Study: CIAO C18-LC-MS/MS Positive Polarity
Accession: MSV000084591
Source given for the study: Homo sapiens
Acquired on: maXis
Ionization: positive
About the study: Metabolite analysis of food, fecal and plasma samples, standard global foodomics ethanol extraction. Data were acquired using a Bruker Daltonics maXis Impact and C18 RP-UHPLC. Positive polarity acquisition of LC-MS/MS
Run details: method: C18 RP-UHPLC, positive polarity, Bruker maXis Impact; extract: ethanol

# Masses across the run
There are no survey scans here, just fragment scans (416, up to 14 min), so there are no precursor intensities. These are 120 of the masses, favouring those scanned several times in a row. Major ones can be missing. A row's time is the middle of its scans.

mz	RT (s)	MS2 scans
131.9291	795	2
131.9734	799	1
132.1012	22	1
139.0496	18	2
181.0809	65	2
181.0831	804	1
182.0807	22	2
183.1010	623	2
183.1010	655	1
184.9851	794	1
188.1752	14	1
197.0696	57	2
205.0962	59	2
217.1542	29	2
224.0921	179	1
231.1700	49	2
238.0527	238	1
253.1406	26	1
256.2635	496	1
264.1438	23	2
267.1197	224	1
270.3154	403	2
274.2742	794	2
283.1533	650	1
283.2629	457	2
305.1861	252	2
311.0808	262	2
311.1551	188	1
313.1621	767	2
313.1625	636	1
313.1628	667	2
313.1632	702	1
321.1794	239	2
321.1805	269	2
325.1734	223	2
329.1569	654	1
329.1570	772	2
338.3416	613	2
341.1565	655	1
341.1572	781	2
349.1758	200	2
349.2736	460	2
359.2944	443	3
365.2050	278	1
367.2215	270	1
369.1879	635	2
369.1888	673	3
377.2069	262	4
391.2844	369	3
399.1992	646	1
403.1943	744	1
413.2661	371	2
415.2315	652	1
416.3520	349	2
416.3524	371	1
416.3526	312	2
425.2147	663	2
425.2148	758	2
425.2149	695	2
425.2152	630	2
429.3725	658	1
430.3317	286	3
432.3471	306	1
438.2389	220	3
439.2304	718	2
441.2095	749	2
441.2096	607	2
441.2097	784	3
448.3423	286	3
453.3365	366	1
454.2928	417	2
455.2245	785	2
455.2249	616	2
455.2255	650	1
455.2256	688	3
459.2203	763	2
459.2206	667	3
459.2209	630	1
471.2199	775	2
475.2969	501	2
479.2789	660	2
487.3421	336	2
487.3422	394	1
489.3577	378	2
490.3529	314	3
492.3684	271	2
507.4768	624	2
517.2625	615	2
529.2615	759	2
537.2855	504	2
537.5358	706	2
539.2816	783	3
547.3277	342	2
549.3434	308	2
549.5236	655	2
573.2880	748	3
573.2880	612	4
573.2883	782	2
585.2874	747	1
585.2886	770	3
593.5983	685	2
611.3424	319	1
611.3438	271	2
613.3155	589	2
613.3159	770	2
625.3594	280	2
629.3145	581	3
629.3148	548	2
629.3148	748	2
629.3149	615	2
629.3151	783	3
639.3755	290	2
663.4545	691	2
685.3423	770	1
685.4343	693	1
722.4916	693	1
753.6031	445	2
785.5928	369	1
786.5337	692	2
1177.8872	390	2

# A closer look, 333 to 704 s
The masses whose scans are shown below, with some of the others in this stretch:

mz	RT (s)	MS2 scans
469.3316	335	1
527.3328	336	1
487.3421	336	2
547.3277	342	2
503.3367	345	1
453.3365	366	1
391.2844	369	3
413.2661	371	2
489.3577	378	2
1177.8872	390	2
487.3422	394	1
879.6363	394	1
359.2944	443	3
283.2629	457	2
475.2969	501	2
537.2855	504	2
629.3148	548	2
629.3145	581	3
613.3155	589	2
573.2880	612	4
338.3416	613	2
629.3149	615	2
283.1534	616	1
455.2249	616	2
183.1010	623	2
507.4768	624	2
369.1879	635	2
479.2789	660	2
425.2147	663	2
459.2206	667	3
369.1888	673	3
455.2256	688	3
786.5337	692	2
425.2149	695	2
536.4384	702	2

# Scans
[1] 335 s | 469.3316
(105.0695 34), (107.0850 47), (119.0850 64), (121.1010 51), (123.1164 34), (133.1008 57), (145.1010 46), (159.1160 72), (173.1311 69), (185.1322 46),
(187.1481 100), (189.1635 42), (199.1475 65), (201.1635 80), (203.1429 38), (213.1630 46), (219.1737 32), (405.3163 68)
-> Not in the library, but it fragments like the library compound (C=C(C)C1CCC2(C(=O)O)CCC3(C)C(CCC4C5(C)CCC(=O)C(C)(C)C5C(O)CC43C)C12) offset by -2.0157 = -H2. That gives C30H44O4 ([M+H]+). Suggests two fewer hydrogens (one more ring or double bond). Treat the relationship as a lead only.
Peak assignments: m/z 105.0695 C8H9+ | m/z 107.0850 C8H11+ | m/z 119.0850 C9H11+ | m/z 123.1164 C9H15+ | m/z 133.1008 C10H13+ | m/z 145.1010 C11H13+ | m/z 159.1160 C12H15+ | m/z 173.1311 C13H17+ | m/z 185.1322 C14H17+ | m/z 187.1481 C14H19+ | m/z 189.1635 C14H21+ | m/z 199.1475 C15H19+ | m/z 201.1635 C15H21+ | m/z 203.1429 C14H19O+ | m/z 213.1630 C16H21+ | m/z 219.1737 C15H23O+

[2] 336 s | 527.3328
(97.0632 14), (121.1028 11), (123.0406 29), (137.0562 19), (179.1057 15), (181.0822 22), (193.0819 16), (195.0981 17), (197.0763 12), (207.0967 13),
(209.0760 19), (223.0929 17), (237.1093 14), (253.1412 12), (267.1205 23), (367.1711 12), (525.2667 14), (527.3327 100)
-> Ion formula probably C30H48NaO6+. Another ion of the same compound would help confirm this.
Peak assignments: m/z 179.1057 C11H15O2+ | m/z 193.0819 C9H14NaO3+ | m/z 223.0929 C10H16NaO4+ | m/z 527.3327 C30H48NaO6+ (precursor)

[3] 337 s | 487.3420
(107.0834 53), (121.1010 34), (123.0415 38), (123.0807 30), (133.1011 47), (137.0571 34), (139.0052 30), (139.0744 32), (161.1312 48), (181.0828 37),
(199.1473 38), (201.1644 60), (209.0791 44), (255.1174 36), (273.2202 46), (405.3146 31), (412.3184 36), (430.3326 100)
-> The ion is C30H47O5+.

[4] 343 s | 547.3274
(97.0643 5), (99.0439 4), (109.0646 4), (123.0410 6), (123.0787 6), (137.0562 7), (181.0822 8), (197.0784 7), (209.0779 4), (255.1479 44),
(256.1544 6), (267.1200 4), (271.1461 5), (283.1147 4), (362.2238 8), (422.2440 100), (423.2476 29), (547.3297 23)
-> Likely formula C32H42N4O4 ([M+H]+, ion C32H43N4O4+).
Peak assignments: m/z 97.0643 C6H9O+ | m/z 99.0439 C5H7O2+ | m/z 109.0646 C7H9O+ | m/z 255.1479 C16H19N2O+ | m/z 256.1544 C13H22NO4+ | m/z 271.1461 C21H19+ | m/z 547.3297 C32H43N4O4+ (precursor)

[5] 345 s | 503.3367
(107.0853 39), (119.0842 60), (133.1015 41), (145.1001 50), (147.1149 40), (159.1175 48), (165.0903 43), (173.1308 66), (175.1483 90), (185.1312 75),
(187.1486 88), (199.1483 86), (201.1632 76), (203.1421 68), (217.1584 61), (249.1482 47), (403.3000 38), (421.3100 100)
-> The ion is C30H47O6+.
Peak assignments: m/z 107.0853 C8H11+ | m/z 119.0842 C9H11+ | m/z 133.1015 C10H13+ | m/z 145.1001 C11H13+ | m/z 165.0903 C10H13O2+ | m/z 173.1308 C13H17+ | m/z 175.1483 C13H19+ | m/z 185.1312 C14H17+ | m/z 199.1483 C15H19+ | m/z 201.1632 C15H21+ | m/z 203.1421 C14H19O+ | m/z 217.1584 C15H21O+ | m/z 249.1482 C15H21O3+ | m/z 421.3100 C29H41O2+

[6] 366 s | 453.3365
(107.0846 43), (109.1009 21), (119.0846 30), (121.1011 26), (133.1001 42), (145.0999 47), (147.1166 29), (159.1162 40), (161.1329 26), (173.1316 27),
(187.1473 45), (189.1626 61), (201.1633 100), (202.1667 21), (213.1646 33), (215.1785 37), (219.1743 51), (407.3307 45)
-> The ion is C30H45O3+.
Peak assignments: m/z 107.0846 C8H11+ | m/z 109.1009 C8H13+ | m/z 119.0846 C9H11+ | m/z 133.1001 C10H13+ | m/z 145.0999 C11H13+ | m/z 147.1166 C11H15+ | m/z 159.1162 C12H15+ | m/z 173.1316 C13H17+ | m/z 187.1473 C14H19+ | m/z 189.1626 C14H21+ | m/z 201.1633 C15H21+ | m/z 215.1785 C16H23+ | m/z 219.1743 C15H23O+ | m/z 407.3307 C29H43O+ (loss of CH2O2)

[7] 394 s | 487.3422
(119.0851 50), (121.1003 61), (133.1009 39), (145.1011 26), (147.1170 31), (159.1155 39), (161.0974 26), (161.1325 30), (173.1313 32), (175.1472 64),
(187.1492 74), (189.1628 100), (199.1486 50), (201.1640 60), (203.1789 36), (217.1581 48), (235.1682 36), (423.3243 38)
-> The ion is C30H47O5+.
Peak assignments: m/z 119.0851 C9H11+ | m/z 133.1009 C10H13+ | m/z 145.1011 C11H13+ | m/z 147.1170 C11H15+ | m/z 159.1155 C12H15+ | m/z 161.1325 C12H17+ | m/z 173.1313 C13H17+ | m/z 175.1472 C13H19+ | m/z 189.1628 C14H21+ | m/z 201.1640 C15H21+ | m/z 203.1789 C15H23+ | m/z 217.1581 C15H21O+ | m/z 235.1682 C15H23O2+ | m/z 423.3243 C29H43O2+ (loss of CH2O2 + H2O)

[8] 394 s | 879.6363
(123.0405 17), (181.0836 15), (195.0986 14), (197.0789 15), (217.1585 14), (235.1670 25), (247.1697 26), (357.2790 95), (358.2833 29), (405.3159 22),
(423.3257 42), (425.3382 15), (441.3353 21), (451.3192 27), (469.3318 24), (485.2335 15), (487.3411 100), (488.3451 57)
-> No formula scored well. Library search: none.

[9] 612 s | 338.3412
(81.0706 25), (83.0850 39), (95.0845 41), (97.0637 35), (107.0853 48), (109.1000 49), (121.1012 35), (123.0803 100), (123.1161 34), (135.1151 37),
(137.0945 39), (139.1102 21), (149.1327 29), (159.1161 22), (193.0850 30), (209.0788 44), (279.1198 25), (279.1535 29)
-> Ion formula probably C22H44NO+.

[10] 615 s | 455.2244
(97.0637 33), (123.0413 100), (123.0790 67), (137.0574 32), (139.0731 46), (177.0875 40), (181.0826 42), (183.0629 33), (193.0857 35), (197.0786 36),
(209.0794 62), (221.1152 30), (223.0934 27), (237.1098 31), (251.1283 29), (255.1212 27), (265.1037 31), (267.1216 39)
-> Likely formula C21H36O9 ([M+Na]+, ion C21H36NaO9+). This scan alone may not settle the call.
Peak assignments: m/z 97.0637 C6H9O+ | m/z 139.0731 C6H12NaO2+ | m/z 177.0875 C9H14NaO2+ | m/z 193.0857 C11H13O3+ | m/z 221.1152 C13H17O3+ | m/z 223.0934 C10H16NaO4+ | m/z 265.1037 C12H18NaO5+ | m/z 267.1216 C14H19O5+

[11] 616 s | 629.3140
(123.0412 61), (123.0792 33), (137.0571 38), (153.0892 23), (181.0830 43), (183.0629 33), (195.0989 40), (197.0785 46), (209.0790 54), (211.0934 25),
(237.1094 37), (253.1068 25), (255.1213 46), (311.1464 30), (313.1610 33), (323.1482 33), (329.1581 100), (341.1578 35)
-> Ranked ion formulas (unconfirmed): C29H50NaO13+ 0.14. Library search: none.

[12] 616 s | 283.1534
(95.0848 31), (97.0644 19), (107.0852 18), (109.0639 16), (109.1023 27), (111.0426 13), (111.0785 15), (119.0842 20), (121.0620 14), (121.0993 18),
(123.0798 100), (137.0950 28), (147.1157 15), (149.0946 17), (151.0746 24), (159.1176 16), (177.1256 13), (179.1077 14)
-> The ion is C15H23O5+.
Peak assignments: m/z 95.0848 C7H11+ | m/z 97.0644 C6H9O+ | m/z 107.0852 C8H11+ | m/z 109.0639 C7H9O+ | m/z 111.0426 C6H7O2+ | m/z 119.0842 C9H11+ | m/z 137.0950 C9H13O+ | m/z 147.1157 C11H15+ | m/z 149.0946 C10H13O+ | m/z 151.0746 C9H11O2+

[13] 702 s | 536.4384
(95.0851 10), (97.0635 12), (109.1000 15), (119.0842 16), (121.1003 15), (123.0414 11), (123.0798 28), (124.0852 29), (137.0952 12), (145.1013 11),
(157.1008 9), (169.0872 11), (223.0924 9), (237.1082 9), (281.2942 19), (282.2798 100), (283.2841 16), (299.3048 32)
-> Small ions: 157.1008 C12H13+, 145.1013 C11H13+, 119.0842 C9H11+, 109.1000 C8H13+, 95.0851 C7H11+. No formula scored well. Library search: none.

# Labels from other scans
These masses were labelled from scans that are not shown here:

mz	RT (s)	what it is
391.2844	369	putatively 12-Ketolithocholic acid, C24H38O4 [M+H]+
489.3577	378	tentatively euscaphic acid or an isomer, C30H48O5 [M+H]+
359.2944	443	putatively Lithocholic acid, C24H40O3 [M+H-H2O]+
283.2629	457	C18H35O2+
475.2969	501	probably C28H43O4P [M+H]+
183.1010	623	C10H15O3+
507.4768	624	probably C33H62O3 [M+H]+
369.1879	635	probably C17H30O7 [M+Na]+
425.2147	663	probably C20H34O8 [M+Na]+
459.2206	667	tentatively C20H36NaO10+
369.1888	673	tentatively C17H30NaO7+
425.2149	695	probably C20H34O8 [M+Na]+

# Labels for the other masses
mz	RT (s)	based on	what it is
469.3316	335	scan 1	probably C30H44O4 [M+H]+
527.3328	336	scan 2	tentatively C30H48NaO6+
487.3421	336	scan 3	probably C30H47O5+
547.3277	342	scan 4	probably C32H42N4O4 [M+H]+
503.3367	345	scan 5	C30H47O6+
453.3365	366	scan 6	C30H45O3+
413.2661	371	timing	probably [M+Na]+ of the molecule that gives 391.2844 (putatively 12-Ketolithocholic acid)
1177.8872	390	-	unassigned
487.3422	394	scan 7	C30H47O5+
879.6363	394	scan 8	unassigned
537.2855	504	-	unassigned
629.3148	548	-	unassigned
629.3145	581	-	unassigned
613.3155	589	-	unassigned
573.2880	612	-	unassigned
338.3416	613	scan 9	tentatively C22H44NO+
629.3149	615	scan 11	unassigned
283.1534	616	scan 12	C15H23O5+
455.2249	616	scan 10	probably C21H36O9 [M+Na]+
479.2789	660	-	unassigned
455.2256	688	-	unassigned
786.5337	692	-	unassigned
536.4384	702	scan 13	unassigned

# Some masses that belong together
- At 369 s, 2 masses probably come from one molecule, putatively 12-Ketolithocholic acid (C24H38O4): 391.2844 [M+H]+ and 413.2661 [M+Na]+.